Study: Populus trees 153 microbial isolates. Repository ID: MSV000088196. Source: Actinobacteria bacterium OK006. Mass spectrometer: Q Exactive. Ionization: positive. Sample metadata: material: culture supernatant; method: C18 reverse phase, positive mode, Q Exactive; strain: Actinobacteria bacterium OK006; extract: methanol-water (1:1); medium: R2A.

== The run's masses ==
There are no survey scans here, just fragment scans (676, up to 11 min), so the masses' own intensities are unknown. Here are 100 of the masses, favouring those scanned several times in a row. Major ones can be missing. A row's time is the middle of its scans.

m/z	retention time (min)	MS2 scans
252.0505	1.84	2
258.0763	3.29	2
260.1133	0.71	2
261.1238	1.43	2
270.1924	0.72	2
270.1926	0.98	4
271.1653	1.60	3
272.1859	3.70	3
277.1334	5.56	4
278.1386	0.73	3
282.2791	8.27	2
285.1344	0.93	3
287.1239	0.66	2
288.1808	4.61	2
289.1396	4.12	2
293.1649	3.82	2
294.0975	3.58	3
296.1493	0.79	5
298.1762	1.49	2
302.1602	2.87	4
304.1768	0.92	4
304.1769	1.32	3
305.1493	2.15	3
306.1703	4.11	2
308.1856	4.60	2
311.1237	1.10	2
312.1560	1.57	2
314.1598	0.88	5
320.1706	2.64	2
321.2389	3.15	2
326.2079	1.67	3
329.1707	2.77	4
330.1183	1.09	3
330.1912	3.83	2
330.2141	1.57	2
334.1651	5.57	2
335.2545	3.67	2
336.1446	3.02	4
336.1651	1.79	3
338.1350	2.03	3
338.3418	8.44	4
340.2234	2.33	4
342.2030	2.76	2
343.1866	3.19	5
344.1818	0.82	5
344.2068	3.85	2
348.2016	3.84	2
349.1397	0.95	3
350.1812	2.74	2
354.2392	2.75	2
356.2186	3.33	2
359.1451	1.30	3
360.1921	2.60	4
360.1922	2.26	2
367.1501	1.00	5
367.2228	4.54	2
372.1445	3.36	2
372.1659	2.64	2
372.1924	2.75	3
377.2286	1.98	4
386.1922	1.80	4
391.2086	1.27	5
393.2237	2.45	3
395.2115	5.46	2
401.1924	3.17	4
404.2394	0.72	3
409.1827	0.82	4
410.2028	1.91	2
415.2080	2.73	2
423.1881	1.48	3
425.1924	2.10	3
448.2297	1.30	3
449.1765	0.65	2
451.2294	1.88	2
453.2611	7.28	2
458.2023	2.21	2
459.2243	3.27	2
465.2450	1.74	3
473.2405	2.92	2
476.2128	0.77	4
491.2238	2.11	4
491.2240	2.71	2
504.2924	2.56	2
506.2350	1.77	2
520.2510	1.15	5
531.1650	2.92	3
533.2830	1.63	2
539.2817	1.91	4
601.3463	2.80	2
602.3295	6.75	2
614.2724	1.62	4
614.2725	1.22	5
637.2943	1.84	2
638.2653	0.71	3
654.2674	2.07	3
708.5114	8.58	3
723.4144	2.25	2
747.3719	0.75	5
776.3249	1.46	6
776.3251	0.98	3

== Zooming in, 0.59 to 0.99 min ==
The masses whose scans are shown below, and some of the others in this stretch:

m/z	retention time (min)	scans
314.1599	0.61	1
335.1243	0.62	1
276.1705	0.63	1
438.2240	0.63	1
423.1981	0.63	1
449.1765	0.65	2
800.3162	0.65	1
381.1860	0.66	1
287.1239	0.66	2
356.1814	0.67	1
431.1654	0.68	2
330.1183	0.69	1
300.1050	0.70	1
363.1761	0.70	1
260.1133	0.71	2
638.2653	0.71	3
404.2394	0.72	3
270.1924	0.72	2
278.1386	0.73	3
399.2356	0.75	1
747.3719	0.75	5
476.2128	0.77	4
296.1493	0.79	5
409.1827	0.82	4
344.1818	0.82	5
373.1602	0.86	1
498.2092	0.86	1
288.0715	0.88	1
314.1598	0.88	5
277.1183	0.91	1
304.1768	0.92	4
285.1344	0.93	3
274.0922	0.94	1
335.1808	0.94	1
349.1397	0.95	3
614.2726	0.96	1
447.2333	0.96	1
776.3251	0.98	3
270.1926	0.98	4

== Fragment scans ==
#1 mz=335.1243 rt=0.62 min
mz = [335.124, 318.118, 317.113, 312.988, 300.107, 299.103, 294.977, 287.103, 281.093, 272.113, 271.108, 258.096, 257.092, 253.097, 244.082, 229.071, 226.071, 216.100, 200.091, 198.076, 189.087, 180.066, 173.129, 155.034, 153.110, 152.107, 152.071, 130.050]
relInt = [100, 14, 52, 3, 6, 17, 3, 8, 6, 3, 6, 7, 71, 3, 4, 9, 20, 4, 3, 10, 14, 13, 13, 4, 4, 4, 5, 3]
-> Likely formula C16H18N2O6 ([M+H]+, ion C16H19N2O6+).
Fragment ions:
  130.050: C5H8NO3+
  152.071: C8H10NO2+
  152.107: C9H14NO+
  155.034: C7H7O4+
  180.066: C9H10NO3+
  189.087: C7H13N2O4+
  198.076: C9H12NO4+
  200.091: C9H14NO4+
  226.071: C10H12NO5+
  229.071: C10H13O6+
  244.082: C10H14NO6+
  253.097: C15H13N2O2+
  257.092: C14H13N2O3+
  271.108: C15H15N2O3+
  281.093: C16H13N2O3+
  287.103: C15H15N2O4+
  299.103: C16H15N2O4+
  317.113: C16H17N2O5+
  335.124: C16H19N2O6+ precursor

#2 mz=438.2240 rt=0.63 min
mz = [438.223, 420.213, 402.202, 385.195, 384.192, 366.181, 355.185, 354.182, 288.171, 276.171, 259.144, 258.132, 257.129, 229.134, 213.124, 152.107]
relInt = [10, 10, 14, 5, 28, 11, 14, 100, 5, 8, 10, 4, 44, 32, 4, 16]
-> Likely formula C21H31N3O7 ([M+H]+, ion C21H32N3O7+).
Fragment ions:
  152.107: C9H14NO+
  213.124: C10H17N2O3+
  229.134: C14H17N2O+
  257.129: C15H17N2O2+
  259.144: C15H19N2O2+
  276.171: C15H22N3O2+
  288.171: C16H22N3O2+
  354.182: C20H24N3O3+
  366.181: C21H24N3O3+
  384.192: C21H26N3O4+
  402.202: C21H28N3O5+
  420.213: C21H30N3O6+
  438.223: C21H32N3O7+ precursor

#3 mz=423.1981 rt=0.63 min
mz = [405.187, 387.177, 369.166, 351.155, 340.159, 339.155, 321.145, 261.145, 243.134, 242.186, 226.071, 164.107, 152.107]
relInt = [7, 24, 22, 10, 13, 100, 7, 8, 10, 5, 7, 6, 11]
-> Best ion formula, uncertain: C17H31N2O10+. This scan alone may not settle the call.
Fragment ions:
  152.107: C9H14NO+
  164.107: C10H14NO+
  226.071: C10H12NO5+
  243.134: C11H19N2O4+
  261.145: C11H21N2O5+
  321.145: C16H21N2O5+
  339.155: C16H23N2O6+
  351.155: C17H23N2O6+
  369.166: C17H25N2O7+
  387.177: C17H27N2O8+
  405.187: C17H29N2O9+

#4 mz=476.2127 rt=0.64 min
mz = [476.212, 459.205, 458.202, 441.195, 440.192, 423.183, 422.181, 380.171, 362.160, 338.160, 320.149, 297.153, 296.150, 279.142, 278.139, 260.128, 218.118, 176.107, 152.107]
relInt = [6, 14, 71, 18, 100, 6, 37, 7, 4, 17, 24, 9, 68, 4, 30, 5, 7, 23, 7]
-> Likely formula C21H33NO11 ([M+H]+, ion C21H34NO11+).
Fragment ions:
  152.107: C9H14NO+
  176.107: C11H14NO+
  218.118: C13H16NO2+
  260.128: C15H18NO3+
  278.139: C15H20NO4+
  296.150: C15H22NO5+
  338.160: C17H24NO6+
  362.160: C19H24NO6+
  380.171: C19H26NO7+
  422.181: C21H28NO8+
  440.192: C21H30NO9+
  458.202: C21H32NO10+
  476.212: C21H34NO11+ precursor

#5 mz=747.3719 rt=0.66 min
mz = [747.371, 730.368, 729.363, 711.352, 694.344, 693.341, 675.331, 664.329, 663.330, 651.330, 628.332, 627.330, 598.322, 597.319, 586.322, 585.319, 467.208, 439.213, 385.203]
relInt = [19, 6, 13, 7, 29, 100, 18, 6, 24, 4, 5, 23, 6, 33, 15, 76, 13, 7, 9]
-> Precursor loses H2O to 729.363, 3 H2O to 693.341, C6H10O5 to 585.319. Formula: undetermined. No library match.

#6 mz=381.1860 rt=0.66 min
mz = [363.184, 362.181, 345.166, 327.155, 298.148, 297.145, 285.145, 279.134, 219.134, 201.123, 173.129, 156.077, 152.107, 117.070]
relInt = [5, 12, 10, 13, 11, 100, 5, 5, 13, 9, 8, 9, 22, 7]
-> Likely formula C15H28N2O9 ([M+H]+, ion C15H29N2O9+).
Fragment ions:
  117.070: C9H9+
  152.107: C9H14NO+
  173.129: C8H17N2O2+
  201.123: C9H17N2O3+
  219.134: C9H19N2O4+
  279.134: C14H19N2O4+
  285.145: C13H21N2O5+
  297.145: C14H21N2O5+
  327.155: C15H23N2O6+
  345.166: C15H25N2O7+

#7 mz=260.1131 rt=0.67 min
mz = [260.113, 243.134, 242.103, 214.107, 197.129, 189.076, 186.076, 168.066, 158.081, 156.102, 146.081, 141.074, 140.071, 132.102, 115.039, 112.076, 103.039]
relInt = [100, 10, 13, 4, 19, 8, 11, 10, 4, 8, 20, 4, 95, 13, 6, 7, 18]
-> Composition C11H18NO6+; not identified further. Class: Carboxylic acids and derivatives.
Fragment ions:
  103.039: C4H7O3+
  112.076: C6H10NO+
  115.039: C5H7O3+
  132.102: C6H14NO2+
  140.071: C7H10NO2+
  146.081: C6H12NO3+
  156.102: C8H14NO2+
  158.081: C7H12NO3+
  168.066: C8H10NO3+
  186.076: C8H12NO4+
  189.076: C8H13O5+
  214.107: C10H16NO4+
  242.103: C11H16NO5+
  260.113: C11H18NO6+ precursor

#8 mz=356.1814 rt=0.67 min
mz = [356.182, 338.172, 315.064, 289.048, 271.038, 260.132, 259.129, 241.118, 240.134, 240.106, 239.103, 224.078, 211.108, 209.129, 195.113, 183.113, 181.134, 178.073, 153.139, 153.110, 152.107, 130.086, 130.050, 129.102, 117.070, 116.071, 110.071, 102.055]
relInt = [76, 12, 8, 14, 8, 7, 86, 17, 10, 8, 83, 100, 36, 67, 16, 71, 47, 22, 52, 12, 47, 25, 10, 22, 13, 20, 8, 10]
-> Likely formula C16H25N3O6 ([M+H]+, ion C16H26N3O6+).
Fragment ions:
  102.055: C4H8NO2+
  110.071: C5H8N3+
  116.071: C5H10NO2+
  117.070: C9H9+
  129.102: C6H13N2O+
  130.050: C5H8NO3+
  130.086: C6H12NO2+
  152.107: C9H14NO+
  153.139: C9H17N2+
  181.134: C10H17N2O+
  183.113: C9H15N2O2+
  195.113: C10H15N2O2+
  209.129: C11H17N2O2+
  211.108: C10H15N2O3+
  239.103: C11H15N2O4+
  240.134: C11H18N3O3+
  241.118: C11H17N2O4+
  259.129: C11H19N2O5+
  338.172: C16H24N3O5+
  356.182: C16H26N3O6+ precursor

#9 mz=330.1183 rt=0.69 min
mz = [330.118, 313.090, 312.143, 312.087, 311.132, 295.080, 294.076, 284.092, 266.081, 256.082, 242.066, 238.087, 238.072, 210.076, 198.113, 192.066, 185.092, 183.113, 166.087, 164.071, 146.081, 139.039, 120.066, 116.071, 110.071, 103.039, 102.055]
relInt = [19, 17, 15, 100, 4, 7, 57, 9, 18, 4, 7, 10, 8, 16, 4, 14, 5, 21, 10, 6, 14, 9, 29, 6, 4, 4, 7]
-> Best ion formula, uncertain: C14H20NO8+.

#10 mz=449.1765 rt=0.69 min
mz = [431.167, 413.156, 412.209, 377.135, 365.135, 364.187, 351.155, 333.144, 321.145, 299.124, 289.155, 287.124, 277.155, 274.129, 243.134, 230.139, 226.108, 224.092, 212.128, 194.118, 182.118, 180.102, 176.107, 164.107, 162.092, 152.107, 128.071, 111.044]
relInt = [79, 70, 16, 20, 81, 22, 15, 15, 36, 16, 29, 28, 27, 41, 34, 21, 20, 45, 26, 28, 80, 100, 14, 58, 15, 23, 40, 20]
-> Likely formula C18H28N2O11 ([M+H]+, ion C18H29N2O11+).
Fragment ions:
  111.044: C6H7O2+
  128.071: C6H10NO2+
  152.107: C9H14NO+
  162.092: C10H12NO+
  164.107: C10H14NO+
  176.107: C11H14NO+
  180.102: C10H14NO2+
  182.118: C10H16NO2+
  194.118: C11H16NO2+
  212.128: C11H18NO3+
  224.092: C11H14NO4+
  226.108: C11H16NO4+
  230.139: C11H20NO4+
  243.134: C11H19N2O4+
  274.129: C12H20NO6+
  277.155: C15H21N2O3+
  287.124: C12H19N2O6+
  289.155: C16H21N2O3+
  299.124: C13H19N2O6+
  321.145: C16H21N2O5+
  333.144: C17H21N2O5+
  351.155: C17H23N2O6+
  365.135: C17H21N2O7+
  377.135: C18H21N2O7+
  413.156: C18H25N2O9+
  431.167: C18H27N2O10+

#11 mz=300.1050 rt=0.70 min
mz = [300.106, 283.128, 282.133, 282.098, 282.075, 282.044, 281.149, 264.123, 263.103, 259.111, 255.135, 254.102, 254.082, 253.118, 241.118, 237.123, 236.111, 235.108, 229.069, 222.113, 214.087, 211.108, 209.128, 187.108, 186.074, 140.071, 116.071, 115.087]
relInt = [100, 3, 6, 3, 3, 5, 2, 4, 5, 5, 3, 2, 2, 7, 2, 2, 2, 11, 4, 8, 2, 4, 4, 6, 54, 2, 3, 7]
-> Fragments with one fitting formula: 116.071 C5H10NO2+, 115.087 C5H11N2O+. Formula: undetermined. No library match.

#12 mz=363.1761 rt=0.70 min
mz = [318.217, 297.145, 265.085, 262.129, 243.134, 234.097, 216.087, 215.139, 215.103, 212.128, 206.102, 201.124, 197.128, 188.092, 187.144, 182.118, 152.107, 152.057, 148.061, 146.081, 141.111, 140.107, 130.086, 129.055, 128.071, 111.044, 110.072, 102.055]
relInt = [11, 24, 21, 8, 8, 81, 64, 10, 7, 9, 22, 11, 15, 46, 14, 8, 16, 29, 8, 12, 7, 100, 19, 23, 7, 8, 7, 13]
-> Best ion formula, uncertain: C15H27N2O8+. This scan alone may not settle the call.
Fragment ions:
  102.055: C4H8NO2+
  111.044: C6H7O2+
  128.071: C6H10NO2+
  129.055: C6H9O3+
  130.086: C6H12NO2+
  140.107: C8H14NO+
  146.081: C6H12NO3+
  148.061: C5H10NO4+
  152.107: C9H14NO+
  182.118: C10H16NO2+
  187.144: C9H19N2O2+
  188.092: C8H14NO4+
  197.128: C10H17N2O2+
  201.124: C9H17N2O3+
  206.102: C8H16NO5+
  212.128: C11H18NO3+
  215.103: C9H15N2O4+
  215.139: C10H19N2O3+
  216.087: C9H14NO5+
  234.097: C9H16NO6+
  243.134: C11H19N2O4+
  262.129: C11H20NO6+
  297.145: C14H21N2O5+

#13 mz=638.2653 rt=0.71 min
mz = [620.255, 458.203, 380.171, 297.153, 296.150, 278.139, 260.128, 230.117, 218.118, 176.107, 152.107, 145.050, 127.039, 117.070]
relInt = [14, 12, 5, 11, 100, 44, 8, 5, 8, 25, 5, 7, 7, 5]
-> Likely formula C27H43NO16 ([M+H]+, ion C27H44NO16+).
Fragment ions:
  117.070: C9H9+
  127.039: C6H7O3+
  145.050: C6H9O4+
  152.107: C9H14NO+
  176.107: C11H14NO+
  218.118: C13H16NO2+
  230.117: C14H16NO2+
  260.128: C15H18NO3+
  278.139: C15H20NO4+
  296.150: C15H22NO5+
  380.171: C19H26NO7+
  458.203: C21H32NO10+
  620.255: C27H42NO15+

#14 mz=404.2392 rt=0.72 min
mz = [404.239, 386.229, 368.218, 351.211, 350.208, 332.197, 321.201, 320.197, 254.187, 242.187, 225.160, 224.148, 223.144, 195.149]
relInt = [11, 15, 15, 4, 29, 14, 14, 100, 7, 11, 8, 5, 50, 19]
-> Likely formula C18H33N3O7 ([M+H]+, ion C18H34N3O7+).
Fragment ions:
  195.149: C11H19N2O+
  223.144: C12H19N2O2+
  225.160: C12H21N2O2+
  242.187: C12H24N3O2+
  254.187: C13H24N3O2+
  320.197: C17H26N3O3+
  332.197: C18H26N3O3+
  350.208: C18H28N3O4+
  368.218: C18H30N3O5+
  386.229: C18H32N3O6+
  404.239: C18H34N3O7+ precursor

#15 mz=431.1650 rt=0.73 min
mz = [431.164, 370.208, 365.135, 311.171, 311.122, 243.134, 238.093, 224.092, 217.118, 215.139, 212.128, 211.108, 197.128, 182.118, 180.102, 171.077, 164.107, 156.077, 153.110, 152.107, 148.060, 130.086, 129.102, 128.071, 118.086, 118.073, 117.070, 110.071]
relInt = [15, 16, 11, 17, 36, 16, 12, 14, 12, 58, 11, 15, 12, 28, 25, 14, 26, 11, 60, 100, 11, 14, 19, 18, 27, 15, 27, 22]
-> Appears at about the same time as scan 10, and the two masses fit one molecule, C18H28N2O11, as [M+H]+ there and [M+H-H2O]+ here. So this ion is probably C18H27N2O10+.
Fragment ions:
  117.070: C9H9+
  118.086: C5H12NO2+
  128.071: C6H10NO2+
  129.102: C6H13N2O+
  130.086: C6H12NO2+
  148.060: C5H10NO4+
  152.107: C9H14NO+
  164.107: C10H14NO+
  171.077: C7H11N2O3+
  180.102: C10H14NO2+
  182.118: C10H16NO2+
  197.128: C10H17N2O2+
  211.108: C10H15N2O3+
  212.128: C11H18NO3+
  215.139: C10H19N2O3+
  217.118: C9H17N2O4+
  224.092: C11H14NO4+
  238.093: C8H16NO7+
  243.134: C11H19N2O4+
  365.135: C17H21N2O7+
  431.164: C18H27N2O10+ precursor

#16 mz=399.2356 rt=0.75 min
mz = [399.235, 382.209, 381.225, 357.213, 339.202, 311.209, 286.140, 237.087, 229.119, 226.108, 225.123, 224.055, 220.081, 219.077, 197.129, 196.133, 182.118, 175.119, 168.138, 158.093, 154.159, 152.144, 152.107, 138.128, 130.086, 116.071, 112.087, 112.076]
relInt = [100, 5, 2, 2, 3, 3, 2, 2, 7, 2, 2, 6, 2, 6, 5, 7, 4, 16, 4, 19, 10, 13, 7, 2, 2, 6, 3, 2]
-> Likely formula C17H30N6O5 ([M+H]+, ion C17H31N6O5+). This scan alone may not settle the call.
Fragment ions:
  112.076: C6H10NO+
  112.087: C5H10N3+
  116.071: C5H10NO2+
  130.086: C6H12NO2+
  138.128: C9H16N+
  152.107: C9H14NO+
  152.144: C10H18N+
  154.159: C10H20N+
  158.093: C6H12N3O2+
  168.138: C10H18NO+
  175.119: C6H15N4O2+
  182.118: C10H16NO2+
  196.133: C11H18NO2+
  197.129: C10H17N2O2+
  219.077: C11H11N2O3+
  224.055: C10H10NO5+
  225.123: C11H17N2O3+
  226.108: C11H16NO4+
  229.119: C10H17N2O4+
  237.087: C11H13N2O4+
  286.140: C12H20N3O5+
  339.202: C16H27N4O4+
  357.213: C16H29N4O5+
  381.225: C17H29N6O4+
  382.209: C17H28N5O5+
  399.235: C17H31N6O5+ precursor

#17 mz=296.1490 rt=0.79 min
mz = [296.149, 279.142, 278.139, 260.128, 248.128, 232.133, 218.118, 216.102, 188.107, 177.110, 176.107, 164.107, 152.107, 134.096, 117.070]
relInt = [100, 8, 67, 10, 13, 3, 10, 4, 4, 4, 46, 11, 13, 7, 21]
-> Composition C15H22NO5+; not identified further.
Fragment ions:
  117.070: C9H9+
  134.096: C9H12N+
  152.107: C9H14NO+
  164.107: C10H14NO+
  176.107: C11H14NO+
  188.107: C12H14NO+
  216.102: C13H14NO2+
  218.118: C13H16NO2+
  232.133: C14H18NO2+
  248.128: C14H18NO3+
  260.128: C15H18NO3+
  278.139: C15H20NO4+
  296.149: C15H22NO5+ precursor

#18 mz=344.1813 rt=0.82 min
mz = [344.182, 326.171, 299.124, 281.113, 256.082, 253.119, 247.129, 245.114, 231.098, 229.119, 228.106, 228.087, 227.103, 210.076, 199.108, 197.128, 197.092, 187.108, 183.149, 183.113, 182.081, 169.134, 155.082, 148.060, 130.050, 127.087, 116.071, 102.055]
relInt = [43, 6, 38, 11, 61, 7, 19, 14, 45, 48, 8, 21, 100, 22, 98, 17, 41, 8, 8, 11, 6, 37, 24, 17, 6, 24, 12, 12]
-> [M+H]+ of C15H25N3O6; a weak lead is Pro-Glu-Val, CC(C)C(NC(=O)C(CCC(=O)O)NC(=O)C1CCCN1)C(=O)O or something close to it. Class: Carboxylic acids and derivatives.
Fragment ions:
  102.055: C4H8NO2+
  116.071: C5H10NO2+
  127.087: C6H11N2O+
  130.050: C5H8NO3+
  148.060: C5H10NO4+
  155.082: C7H11N2O2+
  169.134: C9H17N2O+
  182.081: C9H12NO3+
  183.113: C9H15N2O2+
  183.149: C10H19N2O+
  187.108: C8H15N2O3+
  197.092: C9H13N2O3+
  197.128: C10H17N2O2+
  199.108: C9H15N2O3+
  210.076: C10H12NO4+
  227.103: C10H15N2O4+
  228.087: C10H14NO5+
  229.119: C10H17N2O4+
  231.098: C9H15N2O5+
  245.114: C10H17N2O5+
  247.129: C10H19N2O5+
  253.119: C12H17N2O4+
  256.082: C11H14NO6+
  281.113: C13H17N2O5+
  299.124: C13H19N2O6+
  326.171: C15H24N3O5+
  344.182: C15H26N3O6+ precursor
Structure candidates for C15H25N3O6 [M+H]+, most likely first:
  0.43 Pro-Glu-Val, CC(C)C(NC(=O)C(CCC(=O)O)NC(=O)C1CCCN1)C(=O)O
  0.57 not listed

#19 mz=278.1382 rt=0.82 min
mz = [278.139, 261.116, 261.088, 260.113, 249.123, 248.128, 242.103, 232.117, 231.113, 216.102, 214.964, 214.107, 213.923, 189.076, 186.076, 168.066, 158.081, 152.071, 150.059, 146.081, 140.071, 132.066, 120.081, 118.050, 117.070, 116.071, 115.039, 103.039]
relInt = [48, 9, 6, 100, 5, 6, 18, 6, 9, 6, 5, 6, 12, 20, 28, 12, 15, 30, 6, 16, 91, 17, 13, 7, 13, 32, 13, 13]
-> Best ion formula, uncertain: C15H20NO4+.
Fragment ions:
  103.039: C4H7O3+
  115.039: C5H7O3+
  116.071: C5H10NO2+
  117.070: C9H9+
  118.050: C4H8NO3+
  120.081: C8H10N+
  132.066: C5H10NO3+
  140.071: C7H10NO2+
  146.081: C6H12NO3+
  152.071: C8H10NO2+
  158.081: C7H12NO3+
  168.066: C8H10NO3+
  186.076: C8H12NO4+
  214.107: C10H16NO4+
  216.102: C13H14NO2+
  248.128: C14H18NO3+
  278.139: C15H20NO4+ precursor

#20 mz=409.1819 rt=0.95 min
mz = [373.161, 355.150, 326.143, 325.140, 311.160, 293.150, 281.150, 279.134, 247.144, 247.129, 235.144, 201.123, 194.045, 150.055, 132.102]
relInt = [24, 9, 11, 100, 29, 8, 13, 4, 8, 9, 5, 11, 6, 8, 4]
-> Likely formula C16H28N2O10 ([M+H]+, ion C16H29N2O10+).
Fragment ions:
  132.102: C6H14NO2+
  150.055: C8H8NO2+
  194.045: C9H8NO4+
  201.123: C9H17N2O3+
  235.144: C13H19N2O2+
  247.129: C10H19N2O5+
  247.144: C14H19N2O2+
  279.134: C14H19N2O4+
  281.150: C14H21N2O4+
  293.150: C15H21N2O4+
  311.160: C15H23N2O5+
  325.140: C15H21N2O6+
  355.150: C16H23N2O7+
  373.161: C16H25N2O8+

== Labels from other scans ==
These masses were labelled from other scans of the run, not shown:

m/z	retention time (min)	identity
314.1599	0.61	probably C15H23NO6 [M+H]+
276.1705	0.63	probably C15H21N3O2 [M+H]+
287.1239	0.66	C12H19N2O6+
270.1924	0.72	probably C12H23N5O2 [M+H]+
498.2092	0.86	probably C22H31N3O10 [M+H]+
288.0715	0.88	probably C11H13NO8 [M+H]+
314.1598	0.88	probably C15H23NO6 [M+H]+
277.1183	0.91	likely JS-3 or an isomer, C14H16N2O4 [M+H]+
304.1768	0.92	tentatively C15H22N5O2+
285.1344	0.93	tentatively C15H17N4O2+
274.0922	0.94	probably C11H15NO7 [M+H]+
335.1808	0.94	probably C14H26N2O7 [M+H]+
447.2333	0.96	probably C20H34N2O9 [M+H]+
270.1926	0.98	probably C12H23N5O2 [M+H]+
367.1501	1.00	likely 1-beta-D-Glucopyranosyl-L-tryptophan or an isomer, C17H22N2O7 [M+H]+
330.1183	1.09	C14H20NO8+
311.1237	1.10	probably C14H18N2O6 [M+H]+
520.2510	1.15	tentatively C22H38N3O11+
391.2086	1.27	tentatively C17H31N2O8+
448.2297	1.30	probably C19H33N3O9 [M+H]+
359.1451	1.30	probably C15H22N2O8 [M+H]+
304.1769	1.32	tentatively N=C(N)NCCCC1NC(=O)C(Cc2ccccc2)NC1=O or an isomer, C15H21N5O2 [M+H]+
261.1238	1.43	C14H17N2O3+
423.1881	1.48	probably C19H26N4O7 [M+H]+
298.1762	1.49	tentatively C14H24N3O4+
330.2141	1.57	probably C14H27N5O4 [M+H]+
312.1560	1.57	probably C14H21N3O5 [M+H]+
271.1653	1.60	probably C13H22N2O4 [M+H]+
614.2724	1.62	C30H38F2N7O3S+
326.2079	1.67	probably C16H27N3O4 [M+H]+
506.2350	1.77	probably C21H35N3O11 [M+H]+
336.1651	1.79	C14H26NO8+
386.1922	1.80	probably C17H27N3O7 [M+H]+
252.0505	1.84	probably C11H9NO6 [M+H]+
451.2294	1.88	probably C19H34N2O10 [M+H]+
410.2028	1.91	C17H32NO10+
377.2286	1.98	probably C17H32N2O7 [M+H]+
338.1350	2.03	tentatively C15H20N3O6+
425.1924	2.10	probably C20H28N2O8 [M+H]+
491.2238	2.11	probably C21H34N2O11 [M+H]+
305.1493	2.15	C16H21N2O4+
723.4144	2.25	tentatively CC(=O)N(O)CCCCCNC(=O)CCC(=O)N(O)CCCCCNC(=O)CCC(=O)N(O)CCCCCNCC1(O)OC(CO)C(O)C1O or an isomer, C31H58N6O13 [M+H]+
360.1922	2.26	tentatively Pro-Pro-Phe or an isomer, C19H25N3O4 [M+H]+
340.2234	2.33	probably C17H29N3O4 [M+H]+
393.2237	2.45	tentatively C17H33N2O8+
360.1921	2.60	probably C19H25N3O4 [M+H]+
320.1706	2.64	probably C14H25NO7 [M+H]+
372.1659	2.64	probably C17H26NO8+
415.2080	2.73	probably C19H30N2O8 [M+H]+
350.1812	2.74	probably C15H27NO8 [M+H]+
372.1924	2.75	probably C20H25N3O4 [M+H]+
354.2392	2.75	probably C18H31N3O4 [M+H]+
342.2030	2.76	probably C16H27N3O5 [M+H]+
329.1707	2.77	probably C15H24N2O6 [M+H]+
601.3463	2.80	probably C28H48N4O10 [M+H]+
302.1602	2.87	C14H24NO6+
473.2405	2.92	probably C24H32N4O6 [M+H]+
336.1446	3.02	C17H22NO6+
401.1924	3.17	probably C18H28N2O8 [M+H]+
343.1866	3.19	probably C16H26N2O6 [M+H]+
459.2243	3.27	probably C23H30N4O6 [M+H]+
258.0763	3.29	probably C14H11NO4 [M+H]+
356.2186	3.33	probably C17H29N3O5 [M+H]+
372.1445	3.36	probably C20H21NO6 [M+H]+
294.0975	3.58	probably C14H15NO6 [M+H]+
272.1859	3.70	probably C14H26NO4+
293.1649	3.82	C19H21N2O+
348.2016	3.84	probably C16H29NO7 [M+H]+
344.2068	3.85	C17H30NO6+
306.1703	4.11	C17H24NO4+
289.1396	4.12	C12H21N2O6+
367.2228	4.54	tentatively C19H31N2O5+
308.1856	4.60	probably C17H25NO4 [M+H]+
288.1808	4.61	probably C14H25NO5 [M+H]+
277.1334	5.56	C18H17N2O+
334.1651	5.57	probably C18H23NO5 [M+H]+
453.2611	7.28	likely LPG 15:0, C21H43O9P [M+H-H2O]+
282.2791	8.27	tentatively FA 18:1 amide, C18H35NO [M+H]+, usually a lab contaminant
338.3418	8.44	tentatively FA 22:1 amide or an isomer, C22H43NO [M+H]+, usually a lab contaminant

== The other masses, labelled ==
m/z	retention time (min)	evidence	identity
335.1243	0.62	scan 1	probably C16H18N2O6 [M+H]+
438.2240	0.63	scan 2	probably C21H31N3O7 [M+H]+
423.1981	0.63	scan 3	tentatively C17H31N2O10+
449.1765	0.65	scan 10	probably C18H28N2O11 [M+H]+
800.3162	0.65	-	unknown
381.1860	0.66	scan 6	probably C15H28N2O9 [M+H]+
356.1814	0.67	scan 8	probably C16H25N3O6 [M+H]+
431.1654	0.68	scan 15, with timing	probably [M+H-H2O]+ of the molecule that gives 449.1765 (C18H28N2O11)
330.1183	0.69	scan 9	tentatively C14H20NO8+
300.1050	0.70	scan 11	unknown
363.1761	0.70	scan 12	tentatively C15H27N2O8+
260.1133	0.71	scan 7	C11H18NO6+
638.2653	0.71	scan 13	probably C27H43NO16 [M+H]+
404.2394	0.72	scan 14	probably C18H33N3O7 [M+H]+
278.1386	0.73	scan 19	tentatively C15H20NO4+
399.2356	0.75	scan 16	probably C17H30N6O5 [M+H]+
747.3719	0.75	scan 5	unknown
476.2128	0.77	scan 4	probably C21H33NO11 [M+H]+
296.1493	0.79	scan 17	C15H22NO5+
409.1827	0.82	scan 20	probably C16H28N2O10 [M+H]+
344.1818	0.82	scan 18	tentatively Pro-Glu-Val or an isomer, C15H25N3O6 [M+H]+
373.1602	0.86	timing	probably [M+H-2H2O]+ of the molecule that gives 409.1827 (C16H28N2O10)
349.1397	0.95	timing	probably [M+H-H2O]+ of the molecule that gives 367.1501 (likely 1-beta-D-Glucopyranosyl-L-tryptophan or an isomer)
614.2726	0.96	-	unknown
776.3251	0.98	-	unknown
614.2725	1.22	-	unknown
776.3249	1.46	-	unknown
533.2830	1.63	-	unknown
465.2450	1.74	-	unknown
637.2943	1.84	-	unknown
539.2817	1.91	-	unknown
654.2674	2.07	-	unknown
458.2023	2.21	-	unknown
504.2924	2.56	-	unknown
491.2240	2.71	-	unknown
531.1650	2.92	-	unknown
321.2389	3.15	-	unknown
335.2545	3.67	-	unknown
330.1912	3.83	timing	probably [M+H-H2O]+ of the molecule that gives 348.2016 (C16H29NO7)
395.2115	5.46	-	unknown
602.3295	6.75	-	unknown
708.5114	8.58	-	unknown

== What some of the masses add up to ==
- At 0.65 min, 2 masses probably come from one molecule, C18H28N2O11: 449.1765 [M+H]+ and 431.1654 [M+H-H2O]+.
- At 0.82 min, 2 masses probably come from one molecule, C16H28N2O10: 409.1827 [M+H]+ and 373.1602 [M+H-2H2O]+.
- At 1.00 min, 2 masses probably come from one molecule, likely 1-beta-D-Glucopyranosyl-L-tryptophan or an isomer (C17H22N2O7): 367.1501 [M+H]+ and 349.1397 [M+H-H2O]+.
- At 3.84 min, 2 masses probably come from one molecule, C16H29NO7: 348.2016 [M+H]+ and 330.1912 [M+H-H2O]+.